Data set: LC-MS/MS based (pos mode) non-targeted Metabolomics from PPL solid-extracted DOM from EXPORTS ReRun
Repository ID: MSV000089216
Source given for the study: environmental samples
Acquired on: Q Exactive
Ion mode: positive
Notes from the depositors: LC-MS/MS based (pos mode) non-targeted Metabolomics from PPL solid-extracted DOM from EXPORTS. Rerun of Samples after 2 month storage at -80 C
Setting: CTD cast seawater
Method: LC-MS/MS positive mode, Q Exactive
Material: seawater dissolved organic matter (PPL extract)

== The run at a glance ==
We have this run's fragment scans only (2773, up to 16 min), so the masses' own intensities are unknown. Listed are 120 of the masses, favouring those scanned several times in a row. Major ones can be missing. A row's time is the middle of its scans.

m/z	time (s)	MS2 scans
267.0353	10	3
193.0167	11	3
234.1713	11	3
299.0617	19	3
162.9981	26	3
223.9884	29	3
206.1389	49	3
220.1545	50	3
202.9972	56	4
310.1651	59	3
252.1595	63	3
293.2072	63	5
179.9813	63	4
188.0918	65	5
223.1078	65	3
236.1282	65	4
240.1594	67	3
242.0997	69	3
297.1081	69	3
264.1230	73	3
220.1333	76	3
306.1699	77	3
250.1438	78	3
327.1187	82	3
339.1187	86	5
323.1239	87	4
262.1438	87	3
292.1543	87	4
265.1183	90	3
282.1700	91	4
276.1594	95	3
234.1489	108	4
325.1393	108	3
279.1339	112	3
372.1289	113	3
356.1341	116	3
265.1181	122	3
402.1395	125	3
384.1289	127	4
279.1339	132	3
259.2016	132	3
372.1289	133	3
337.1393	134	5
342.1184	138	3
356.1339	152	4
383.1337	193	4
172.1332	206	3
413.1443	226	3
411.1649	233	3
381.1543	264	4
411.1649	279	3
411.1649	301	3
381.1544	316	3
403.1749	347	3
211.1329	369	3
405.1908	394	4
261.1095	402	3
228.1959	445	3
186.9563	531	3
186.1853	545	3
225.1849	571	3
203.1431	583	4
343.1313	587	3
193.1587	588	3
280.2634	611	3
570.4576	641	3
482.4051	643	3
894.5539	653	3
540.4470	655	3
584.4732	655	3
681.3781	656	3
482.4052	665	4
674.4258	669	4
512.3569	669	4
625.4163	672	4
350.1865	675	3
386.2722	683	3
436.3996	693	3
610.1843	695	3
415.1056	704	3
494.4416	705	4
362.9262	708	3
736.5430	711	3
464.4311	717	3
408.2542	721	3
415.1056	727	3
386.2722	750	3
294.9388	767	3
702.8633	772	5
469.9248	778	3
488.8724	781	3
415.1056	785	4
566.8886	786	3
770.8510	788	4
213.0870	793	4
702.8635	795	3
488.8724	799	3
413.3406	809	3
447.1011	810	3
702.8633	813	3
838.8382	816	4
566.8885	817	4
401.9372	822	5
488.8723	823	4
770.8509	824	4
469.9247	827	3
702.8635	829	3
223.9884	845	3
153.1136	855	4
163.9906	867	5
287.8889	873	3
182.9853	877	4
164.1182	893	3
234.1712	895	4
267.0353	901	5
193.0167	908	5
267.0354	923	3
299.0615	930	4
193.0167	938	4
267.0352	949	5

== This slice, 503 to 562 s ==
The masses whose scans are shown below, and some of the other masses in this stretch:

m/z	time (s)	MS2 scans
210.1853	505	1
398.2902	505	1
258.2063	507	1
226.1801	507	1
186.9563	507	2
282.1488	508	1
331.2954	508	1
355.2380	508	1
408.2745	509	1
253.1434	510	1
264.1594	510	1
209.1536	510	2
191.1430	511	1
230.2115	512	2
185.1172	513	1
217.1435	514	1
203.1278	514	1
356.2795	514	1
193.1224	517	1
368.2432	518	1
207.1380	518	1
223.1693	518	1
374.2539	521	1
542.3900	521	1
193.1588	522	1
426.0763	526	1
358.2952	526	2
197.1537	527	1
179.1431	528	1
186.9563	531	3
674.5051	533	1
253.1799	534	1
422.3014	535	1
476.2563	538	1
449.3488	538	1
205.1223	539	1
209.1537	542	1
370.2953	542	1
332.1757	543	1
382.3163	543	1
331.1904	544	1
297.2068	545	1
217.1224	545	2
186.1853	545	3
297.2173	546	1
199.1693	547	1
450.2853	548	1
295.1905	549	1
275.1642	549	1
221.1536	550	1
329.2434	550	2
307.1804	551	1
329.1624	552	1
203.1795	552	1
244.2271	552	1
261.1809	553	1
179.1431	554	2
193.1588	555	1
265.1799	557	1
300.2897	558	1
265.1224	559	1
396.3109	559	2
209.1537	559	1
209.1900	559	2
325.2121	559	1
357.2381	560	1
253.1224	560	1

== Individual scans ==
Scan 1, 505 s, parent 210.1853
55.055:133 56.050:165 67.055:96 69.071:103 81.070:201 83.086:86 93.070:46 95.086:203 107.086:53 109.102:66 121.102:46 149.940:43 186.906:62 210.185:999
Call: Ion formula C13H24NO+; adduct and structure open.
Possible structures for C13H23NO [M+H]+ (probability): CC(=O)CCCCCCCCCCC#N (in silico), p=0.12; N-prop-2-ynyldecanamide, C#CCNC(=O)CCCCCCCCC, p=0.06; N-[(2E,4E)-dodeca-2,4-dienyl]formamide, CCCCCCCC=CC=CCNC=O, p=0.05; not listed, p=0.77
Annotated peaks: m/z 210.185 C13H24NO+ (precursor); m/z 121.102 C9H13+ (C4H11NO lost); m/z 109.102 C8H13+ (C5H11NO lost); m/z 107.086 C8H11+ (C5H13NO lost); m/z 95.086 C7H11+ (C6H13NO lost); m/z 93.070 C7H9+ (C6H15NO lost); m/z 83.086 C6H11+ (C7H13NO lost); m/z 81.070 C6H9+ (C7H15NO lost); m/z 69.071 C5H9+ (C8H15NO lost); m/z 67.055 C5H7+ (C8H17NO lost); m/z 56.050 C3H6N+ (C10H18O lost); m/z 55.055 C4H7+ (C9H17NO lost)

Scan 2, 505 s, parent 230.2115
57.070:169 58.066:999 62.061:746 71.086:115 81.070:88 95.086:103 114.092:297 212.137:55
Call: C13H28NO2+; most likely C13H27NO2 as [M+H]+. No structure assigned. Class: Organonitrogen compounds.
Possible structures for C13H27NO2 [M+H]+ (probability): N-(2-hydroxyethyl)undecanamide, CCCCCCCCCCC(=O)NCCO, p=0.52; 2-aminoethyl undecanoate, CCCCCCCCCCC(=O)OCCN, p=0.04; not listed, p=0.44
Annotated peaks: m/z 114.092 C6H12NO+ (C7H16O lost); m/z 95.086 C7H11+; m/z 81.070 C6H9+; m/z 71.086 C5H11+ (C8H17NO2 lost); m/z 62.061 C2H8NO+ (C11H20O lost); m/z 58.066 C3H8N+ (C10H20O2 lost); m/z 57.070 C4H9+ (C9H19NO2 lost)

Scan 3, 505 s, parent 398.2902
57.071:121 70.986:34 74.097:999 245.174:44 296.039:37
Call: Ion formula C22H40NO5+; adduct and structure open.
Annotated peaks: m/z 74.097 C4H12N+; m/z 57.071 C4H9+

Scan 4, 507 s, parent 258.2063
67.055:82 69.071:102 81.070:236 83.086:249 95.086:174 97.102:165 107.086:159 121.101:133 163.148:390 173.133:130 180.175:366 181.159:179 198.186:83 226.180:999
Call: C14H28NO3+; most likely C14H27NO3 as [M+H]+. No structure assigned.
Possible structures for C14H27NO3 [M+H]+ (probability): COC(=O)CCCCCCCCCCCC(N)=O (in silico), p=0.09; 14-amino-14-oxotetradecanoic acid, NC(=O)CCCCCCCCCCCCC(=O)O (in silico), p=0.03; not listed, p=0.88
Annotated peaks: m/z 226.180 C13H24NO2+ (CH4O lost); m/z 198.186 C12H24NO+ (C2H4O2 lost); m/z 181.159 C12H21O+ (C2H7NO2 lost); m/z 180.175 C12H22N+ (C2H6O3 lost); m/z 173.133 C13H17+; m/z 163.148 C12H19+; m/z 121.101 C9H13+; m/z 107.086 C8H11+; m/z 97.102 C7H13+ (C7H15NO3 lost); m/z 95.086 C7H11+ (C7H17NO3 lost); m/z 83.086 C6H11+ (C8H17NO3 lost); m/z 81.070 C6H9+ (C8H19NO3 lost); m/z 69.071 C5H9+ (C9H19NO3 lost); m/z 67.055 C5H7+ (C9H21NO3 lost)

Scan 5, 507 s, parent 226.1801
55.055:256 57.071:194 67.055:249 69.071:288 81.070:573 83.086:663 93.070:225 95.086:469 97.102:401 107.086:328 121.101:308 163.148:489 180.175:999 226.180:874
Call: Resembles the [M+H-H2O]+ spectrum of FA 13:1;O2 (m/z 227.1642); the precursor differs by +HN -O. Ion formula C13H24NO2+. Suggests O replaced by NH (such as acid to amide). The formula is firmer than the structure.
Annotated peaks: m/z 226.180 C13H24NO2+ (precursor); m/z 180.175 C12H22N+ (CH2O2 lost); m/z 163.148 C12H19+ (CH5NO2 lost); m/z 121.101 C9H13+ (C4H11NO2 lost); m/z 107.086 C8H11+ (C5H13NO2 lost); m/z 97.102 C7H13+ (C6H11NO2 lost); m/z 95.086 C7H11+ (C6H13NO2 lost); m/z 93.070 C7H9+ (C6H15NO2 lost); m/z 83.086 C6H11+ (C7H13NO2 lost); m/z 81.070 C6H9+ (C7H15NO2 lost); m/z 69.071 C5H9+ (C8H15NO2 lost); m/z 67.055 C5H7+ (C8H17NO2 lost); m/z 57.071 C4H9+ (C9H15NO2 lost); m/z 55.055 C4H7+ (C9H17NO2 lost)

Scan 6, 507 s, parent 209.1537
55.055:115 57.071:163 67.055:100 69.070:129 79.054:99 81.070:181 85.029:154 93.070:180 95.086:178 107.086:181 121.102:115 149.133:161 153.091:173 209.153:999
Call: Ion formula C13H21O2+; adduct and structure open.
Annotated peaks: m/z 209.153 C13H21O2+ (precursor); m/z 153.091 C9H13O2+ (C4H8 lost); m/z 149.133 C11H17+ (C2H4O2 lost); m/z 121.102 C9H13+ (C4H8O2 lost); m/z 107.086 C8H11+ (C5H10O2 lost); m/z 95.086 C7H11+ (C6H10O2 lost); m/z 93.070 C7H9+ (C6H12O2 lost); m/z 85.029 C4H5O2+ (C9H16 lost); m/z 81.070 C6H9+ (C7H12O2 lost); m/z 79.054 C6H7+ (C7H14O2 lost); m/z 69.070 C5H9+ (C8H12O2 lost); m/z 67.055 C5H7+ (C8H14O2 lost); m/z 57.071 C4H9+ (C9H12O2 lost); m/z 55.055 C4H7+ (C9H14O2 lost)

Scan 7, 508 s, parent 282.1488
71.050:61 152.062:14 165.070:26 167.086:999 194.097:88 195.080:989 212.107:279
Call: C18H20NO2+; most likely C18H19NO2 as [M+H]+. No structure assigned.
Possible structures for C18H19NO2 [M+H]+ (probability): CCCC(=O)NC(C(=O)c1ccccc1)c1ccccc1 (in silico), p=0.07; 2-methyl-N-(2-oxo-1,2-diphenylethyl)propanamide, CC(C)C(=O)NC(C(=O)c1ccccc1)c1ccccc1, p=0.05; not listed, p=0.88
Annotated peaks: m/z 212.107 C14H14NO+ (C4H6O lost); m/z 195.080 C14H11O+ (C4H9NO lost); m/z 194.097 C14H12N+ (C4H8O2 lost); m/z 167.086 C13H11+ (C5H9NO2 lost); m/z 71.050 C4H7O+

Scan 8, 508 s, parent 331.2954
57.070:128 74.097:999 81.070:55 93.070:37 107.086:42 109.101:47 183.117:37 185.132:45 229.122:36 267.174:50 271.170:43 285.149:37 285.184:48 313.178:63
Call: Ion formula C18H39N2O3+; adduct and structure open. Another ion of the same compound would help confirm this.
Annotated peaks: m/z 109.101 C8H13+; m/z 107.086 C8H11+; m/z 81.070 C6H9+; m/z 74.097 C4H12N+; m/z 57.070 C4H9+

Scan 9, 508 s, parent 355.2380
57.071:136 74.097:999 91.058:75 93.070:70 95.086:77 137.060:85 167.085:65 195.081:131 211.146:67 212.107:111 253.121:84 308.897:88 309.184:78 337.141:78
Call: Ion formula C22H31N2O2+; adduct and structure open.
Annotated peaks: m/z 212.107 C14H14NO+ (C8H17NO lost); m/z 195.081 C14H11O+ (C8H20N2O lost); m/z 167.085 C13H11+ (C9H20N2O2 lost); m/z 137.060 C8H9O2+; m/z 95.086 C7H11+; m/z 93.070 C7H9+; m/z 74.097 C4H12N+; m/z 57.071 C4H9+

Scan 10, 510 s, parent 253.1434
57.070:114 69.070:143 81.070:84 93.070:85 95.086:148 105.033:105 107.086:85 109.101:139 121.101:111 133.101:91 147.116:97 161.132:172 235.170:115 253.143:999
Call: Ion formula C14H21O4+; adduct and structure open.
Annotated peaks: m/z 253.143 C14H21O4+ (precursor); m/z 161.132 C12H17+ (C2H4O4 lost); m/z 147.116 C11H15+ (C3H6O4 lost); m/z 133.101 C10H13+ (C4H8O4 lost); m/z 121.101 C9H13+ (C5H8O4 lost); m/z 109.101 C8H13+ (C6H8O4 lost); m/z 107.086 C8H11+ (C6H10O4 lost); m/z 105.033 C7H5O+ (C7H16O3 lost); m/z 95.086 C7H11+ (C7H10O4 lost); m/z 93.070 C7H9+ (C7H12O4 lost); m/z 81.070 C6H9+ (C8H12O4 lost); m/z 69.070 C5H9+ (C9H12O4 lost); m/z 57.070 C4H9+ (C10H12O4 lost)

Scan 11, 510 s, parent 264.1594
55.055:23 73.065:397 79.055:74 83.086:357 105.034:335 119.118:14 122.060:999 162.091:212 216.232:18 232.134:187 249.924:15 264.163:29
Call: C15H22NO3+; most likely C15H21NO3 as [M+H]+. No structure assigned. Class: Benzene and substituted derivatives.
Possible structures for C15H21NO3 [M+H]+ (probability): COC(=O)C(C)(C)C(C)(C)NC(=O)c1ccccc1 (in silico), p=0.19; not listed, p=0.81
Annotated peaks: m/z 264.163 C15H22NO3+ (precursor); m/z 232.134 C14H18NO2+ (CH4O lost); m/z 162.091 C10H12NO+ (C5H10O2 lost); m/z 122.060 C7H8NO+ (C8H14O2 lost); m/z 105.034 C7H5O+ (C8H17NO2 lost); m/z 83.086 C6H11+ (C9H11NO3 lost); m/z 79.055 C6H7+ (C9H15NO3 lost); m/z 73.065 C4H9O+ (C11H13NO2 lost)

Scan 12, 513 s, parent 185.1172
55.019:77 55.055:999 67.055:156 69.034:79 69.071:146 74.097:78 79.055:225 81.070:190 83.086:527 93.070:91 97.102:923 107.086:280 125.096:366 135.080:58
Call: Ion formula C10H17O3+; adduct and structure open.
Annotated peaks: m/z 135.080 C9H11O+; m/z 125.096 C8H13O+ (C2H4O2 lost); m/z 107.086 C8H11+ (C2H6O3 lost); m/z 97.102 C7H13+ (C3H4O3 lost); m/z 93.070 C7H9+ (C3H8O3 lost); m/z 83.086 C6H11+ (C4H6O3 lost); m/z 81.070 C6H9+ (C4H8O3 lost); m/z 79.055 C6H7+ (C4H10O3 lost); m/z 69.071 C5H9+ (C5H8O3 lost); m/z 69.034 C4H5O+ (C6H12O2 lost); m/z 67.055 C5H7+ (C5H10O3 lost); m/z 55.055 C4H7+ (C6H10O3 lost); m/z 55.019 C3H3O+ (C7H14O2 lost)

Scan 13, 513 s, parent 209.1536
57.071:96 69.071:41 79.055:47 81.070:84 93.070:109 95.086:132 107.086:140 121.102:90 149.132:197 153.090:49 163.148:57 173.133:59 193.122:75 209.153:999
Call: Ion formula C13H21O2+; adduct and structure open.
Annotated peaks: m/z 209.153 C13H21O2+ (precursor); m/z 193.122 C12H17O2+ (CH4 lost); m/z 173.133 C13H17+ (2 H2O lost); m/z 163.148 C12H19+ (CH2O2 lost); m/z 153.090 C9H13O2+ (C4H8 lost); m/z 149.132 C11H17+ (C2H4O2 lost); m/z 121.102 C9H13+ (C4H8O2 lost); m/z 107.086 C8H11+ (C5H10O2 lost); m/z 95.086 C7H11+ (C6H10O2 lost); m/z 93.070 C7H9+ (C6H12O2 lost); m/z 81.070 C6H9+ (C7H12O2 lost); m/z 79.055 C6H7+ (C7H14O2 lost); m/z 69.071 C5H9+ (C8H12O2 lost); m/z 57.071 C4H9+ (C9H12O2 lost)

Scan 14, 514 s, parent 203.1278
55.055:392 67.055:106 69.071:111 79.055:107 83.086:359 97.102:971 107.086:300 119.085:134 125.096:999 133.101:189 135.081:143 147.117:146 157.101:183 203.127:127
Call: Ion formula C10H19O4+; adduct and structure open. Possibly formed in the source.
Annotated peaks: m/z 203.127 C10H19O4+ (precursor); m/z 135.081 C9H11O+; m/z 125.096 C8H13O+ (C2H6O3 lost); m/z 119.085 C9H11+; m/z 107.086 C8H11+; m/z 97.102 C7H13+ (C3H6O4 lost); m/z 83.086 C6H11+ (C4H8O4 lost); m/z 79.055 C6H7+; m/z 69.071 C5H9+ (C5H10O4 lost); m/z 67.055 C5H7+ (C5H12O4 lost); m/z 55.055 C4H7+ (C6H12O4 lost)

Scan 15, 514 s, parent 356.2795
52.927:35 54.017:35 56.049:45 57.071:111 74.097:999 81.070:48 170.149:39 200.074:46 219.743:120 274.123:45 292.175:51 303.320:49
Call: Ion formula C20H38NO4+; adduct and structure open.
Annotated peaks: m/z 81.070 C6H9+; m/z 74.097 C4H12N+; m/z 57.071 C4H9+; m/z 56.049 C3H6N+

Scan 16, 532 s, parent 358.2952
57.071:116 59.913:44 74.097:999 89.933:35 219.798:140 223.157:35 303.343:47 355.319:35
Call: Tentative composition C20H40NO4+. This scan alone may not settle the call.
Annotated peaks: m/z 74.097 C4H12N+; m/z 57.071 C4H9+

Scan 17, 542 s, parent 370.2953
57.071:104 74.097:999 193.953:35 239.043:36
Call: Ion formula C21H40NO4+; adduct and structure open.
Annotated peaks: m/z 74.097 C4H12N+; m/z 57.071 C4H9+

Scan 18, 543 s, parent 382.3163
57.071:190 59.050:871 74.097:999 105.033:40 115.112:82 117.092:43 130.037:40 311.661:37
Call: Tentative composition C19H44NO6+. Another ion of the same compound would help confirm this.
Annotated peaks: m/z 117.092 C6H13O2+; m/z 115.112 C7H15O+; m/z 105.033 C7H5O+; m/z 59.050 C3H7O+; m/z 57.071 C4H9+

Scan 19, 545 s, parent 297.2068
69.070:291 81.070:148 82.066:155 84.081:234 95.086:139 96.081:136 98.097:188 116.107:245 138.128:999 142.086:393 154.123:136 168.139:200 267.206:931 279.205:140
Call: Fragments with one fitting formula: 138.128 C9H16N+, 116.107 C6H14NO+, 98.097 C6H12N+, 96.081 C6H10N+, 95.086 C7H11+, 84.081 C5H10N+, 82.066 C5H8N+, 81.070 C6H9+, 69.070 C5H9+. No confident formula. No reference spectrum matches.

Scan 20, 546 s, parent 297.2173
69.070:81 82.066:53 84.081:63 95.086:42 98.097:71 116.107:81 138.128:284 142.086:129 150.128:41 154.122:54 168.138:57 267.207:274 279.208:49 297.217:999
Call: Ion formula C16H29N2O3+; adduct and structure open.
Annotated peaks: m/z 297.217 C16H29N2O3+ (precursor); m/z 279.208 C16H27N2O2+ (H2O lost); m/z 267.207 C15H27N2O2+ (CH2O lost); m/z 168.138 C10H18NO+ (C6H11NO2 lost); m/z 154.122 C9H16NO+ (C7H13NO2 lost); m/z 150.128 C10H16N+ (C6H13NO3 lost); m/z 142.086 C7H12NO2+ (C9H17NO lost); m/z 138.128 C9H16N+ (C7H13NO3 lost); m/z 116.107 C6H14NO+ (C10H15NO2 lost); m/z 98.097 C6H12N+ (C10H17NO3 lost); m/z 95.086 C7H11+; m/z 84.081 C5H10N+; m/z 82.066 C5H8N+; m/z 69.070 C5H9+

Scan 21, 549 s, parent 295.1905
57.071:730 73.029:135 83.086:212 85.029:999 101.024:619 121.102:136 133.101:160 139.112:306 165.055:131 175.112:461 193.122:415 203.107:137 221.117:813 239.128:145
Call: Ion formula C17H27O4+; adduct and structure open.
Annotated peaks: m/z 239.128 C13H19O4+ (C4H8 lost); m/z 221.117 C13H17O3+ (C4H10O lost); m/z 193.122 C12H17O2+ (C5H10O2 lost); m/z 175.112 C12H15O+ (C5H12O3 lost); m/z 165.055 C9H9O3+ (C8H18O lost); m/z 139.112 C9H15O+ (C8H12O3 lost); m/z 133.101 C10H13+ (C7H14O4 lost); m/z 121.102 C9H13+ (C8H14O4 lost); m/z 101.024 C4H5O3+ (C13H22O lost); m/z 85.029 C4H5O2+; m/z 83.086 C6H11+; m/z 73.029 C3H5O2+; m/z 57.071 C4H9+

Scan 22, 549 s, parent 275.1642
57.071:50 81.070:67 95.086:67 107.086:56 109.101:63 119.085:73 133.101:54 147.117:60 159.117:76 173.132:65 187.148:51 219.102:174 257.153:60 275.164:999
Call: Ion formula C17H23O3+; adduct and structure open.
Annotated peaks: m/z 275.164 C17H23O3+ (precursor); m/z 219.102 C13H15O3+ (C4H8 lost); m/z 187.148 C14H19+ (C3H4O3 lost); m/z 173.132 C13H17+ (C4H6O3 lost); m/z 159.117 C12H15+ (C5H8O3 lost); m/z 147.117 C11H15+ (C6H8O3 lost); m/z 133.101 C10H13+ (C7H10O3 lost); m/z 119.085 C9H11+ (C8H12O3 lost); m/z 109.101 C8H13+ (C9H10O3 lost); m/z 107.086 C8H11+ (C9H12O3 lost); m/z 95.086 C7H11+ (C10H12O3 lost); m/z 81.070 C6H9+ (C11H14O3 lost); m/z 57.071 C4H9+

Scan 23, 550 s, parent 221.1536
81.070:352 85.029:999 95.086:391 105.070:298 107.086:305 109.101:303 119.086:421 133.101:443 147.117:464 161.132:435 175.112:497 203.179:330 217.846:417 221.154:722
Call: Ion formula C14H21O2+; adduct and structure open.
Annotated peaks: m/z 221.154 C14H21O2+ (precursor); m/z 175.112 C12H15O+ (C2H6O lost); m/z 161.132 C12H17+ (C2H4O2 lost); m/z 147.117 C11H15+ (C3H6O2 lost); m/z 133.101 C10H13+ (C4H8O2 lost); m/z 119.086 C9H11+ (C5H10O2 lost); m/z 109.101 C8H13+ (C6H8O2 lost); m/z 107.086 C8H11+ (C6H10O2 lost); m/z 105.070 C8H9+ (C6H12O2 lost); m/z 95.086 C7H11+ (C7H10O2 lost); m/z 85.029 C4H5O2+ (C10H16 lost); m/z 81.070 C6H9+ (C8H12O2 lost)

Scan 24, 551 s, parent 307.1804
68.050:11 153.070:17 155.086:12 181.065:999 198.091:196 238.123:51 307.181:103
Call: Ion formula C20H23N2O+; adduct and structure open.
Annotated peaks: m/z 307.181 C20H23N2O+ (precursor); m/z 238.123 C16H16NO+ (C4H7N lost); m/z 198.091 C13H12NO+ (C7H11N lost); m/z 181.065 C13H9O+ (C7H14N2 lost)

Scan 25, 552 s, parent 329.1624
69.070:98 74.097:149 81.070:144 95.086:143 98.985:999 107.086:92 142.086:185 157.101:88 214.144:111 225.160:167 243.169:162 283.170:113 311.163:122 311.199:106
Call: Ion formula C20H22N2NaO+; adduct and structure open. Another ion of the same compound would help confirm this.
Annotated peaks: m/z 157.101 C12H13+ (C8H9N2NaO lost); m/z 107.086 C8H11+; m/z 95.086 C7H11+; m/z 81.070 C6H9+; m/z 74.097 C4H12N+; m/z 69.070 C5H9+

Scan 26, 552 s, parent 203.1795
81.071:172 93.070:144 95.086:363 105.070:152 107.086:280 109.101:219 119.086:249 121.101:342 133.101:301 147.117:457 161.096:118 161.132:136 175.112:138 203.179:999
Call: Ion formula C15H23+; adduct and structure open.
Annotated peaks: m/z 203.179 C15H23+ (precursor); m/z 161.132 C12H17+ (C3H6 lost); m/z 147.117 C11H15+ (C4H8 lost); m/z 133.101 C10H13+ (C5H10 lost); m/z 121.101 C9H13+ (C6H10 lost); m/z 119.086 C9H11+ (C6H12 lost); m/z 109.101 C8H13+ (C7H10 lost); m/z 107.086 C8H11+ (C7H12 lost); m/z 105.070 C8H9+ (C7H14 lost); m/z 95.086 C7H11+ (C8H12 lost); m/z 93.070 C7H9+ (C8H14 lost); m/z 81.071 C6H9+ (C9H14 lost)

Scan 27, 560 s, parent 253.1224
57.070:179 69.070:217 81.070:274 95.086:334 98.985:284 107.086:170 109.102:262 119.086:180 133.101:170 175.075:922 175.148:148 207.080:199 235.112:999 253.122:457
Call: C17H17O2+; most likely C17H16O2 as [M+H]+. No structure assigned. This scan alone may not settle the call.
Annotated peaks: m/z 253.122 C17H17O2+ (precursor); m/z 235.112 C17H15O+ (H2O lost); m/z 207.080 C15H11O+ (C2H6O lost); m/z 175.075 C11H11O2+ (C6H6 lost); m/z 133.101 C10H13+ (C7H4O2 lost); m/z 119.086 C9H11+ (C8H6O2 lost); m/z 107.086 C8H11+ (C9H6O2 lost); m/z 95.086 C7H11+ (C10H6O2 lost); m/z 81.070 C6H9+ (C11H8O2 lost); m/z 69.070 C5H9+ (C12H8O2 lost); m/z 57.070 C4H9+ (C13H8O2 lost)

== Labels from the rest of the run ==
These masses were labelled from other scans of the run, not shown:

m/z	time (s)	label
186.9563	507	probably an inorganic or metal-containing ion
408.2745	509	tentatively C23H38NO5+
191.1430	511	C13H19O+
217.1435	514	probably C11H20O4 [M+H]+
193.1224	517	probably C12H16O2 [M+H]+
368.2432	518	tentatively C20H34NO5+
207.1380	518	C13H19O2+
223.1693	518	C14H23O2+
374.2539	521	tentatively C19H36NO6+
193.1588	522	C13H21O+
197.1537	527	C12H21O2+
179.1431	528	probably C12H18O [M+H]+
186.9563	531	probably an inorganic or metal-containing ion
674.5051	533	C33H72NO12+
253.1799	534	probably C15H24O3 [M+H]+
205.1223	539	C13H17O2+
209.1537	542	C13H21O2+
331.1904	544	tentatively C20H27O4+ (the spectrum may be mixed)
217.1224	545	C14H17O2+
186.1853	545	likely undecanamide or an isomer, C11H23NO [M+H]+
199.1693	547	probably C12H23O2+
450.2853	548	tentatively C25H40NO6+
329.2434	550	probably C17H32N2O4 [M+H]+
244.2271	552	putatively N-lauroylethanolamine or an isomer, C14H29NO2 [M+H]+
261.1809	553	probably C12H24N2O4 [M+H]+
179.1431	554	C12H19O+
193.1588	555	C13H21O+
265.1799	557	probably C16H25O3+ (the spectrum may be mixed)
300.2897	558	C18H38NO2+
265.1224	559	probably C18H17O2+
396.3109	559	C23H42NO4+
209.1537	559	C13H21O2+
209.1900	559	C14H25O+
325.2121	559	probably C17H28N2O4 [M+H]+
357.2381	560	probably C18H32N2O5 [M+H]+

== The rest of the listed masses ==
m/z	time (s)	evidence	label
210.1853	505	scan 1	C13H24NO+
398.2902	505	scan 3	C22H40NO5+
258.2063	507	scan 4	probably C14H27NO3 [M+H]+
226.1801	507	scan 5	C13H24NO2+
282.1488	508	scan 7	probably C18H19NO2 [M+H]+
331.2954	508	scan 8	probably C18H39N2O3+
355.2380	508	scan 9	C22H31N2O2+
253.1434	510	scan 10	C14H21O4+
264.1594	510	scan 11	probably C15H21NO3 [M+H]+
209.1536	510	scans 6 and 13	C13H21O2+
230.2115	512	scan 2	probably C13H27NO2 [M+H]+
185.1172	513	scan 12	C10H17O3+
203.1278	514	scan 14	C10H19O4+
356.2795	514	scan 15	C20H38NO4+
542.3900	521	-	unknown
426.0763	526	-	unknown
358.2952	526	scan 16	tentatively C20H40NO4+
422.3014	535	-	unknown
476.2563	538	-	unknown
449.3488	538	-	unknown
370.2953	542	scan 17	C21H40NO4+
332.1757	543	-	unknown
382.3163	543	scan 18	tentatively C19H44NO6+
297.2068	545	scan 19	unknown
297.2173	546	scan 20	C16H29N2O3+
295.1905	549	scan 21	C17H27O4+
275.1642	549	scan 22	C17H23O3+
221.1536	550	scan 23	C14H21O2+
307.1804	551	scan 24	C20H23N2O+
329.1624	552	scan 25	probably C20H22N2NaO+
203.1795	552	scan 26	C15H23+
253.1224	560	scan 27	probably C17H16O2 [M+H]+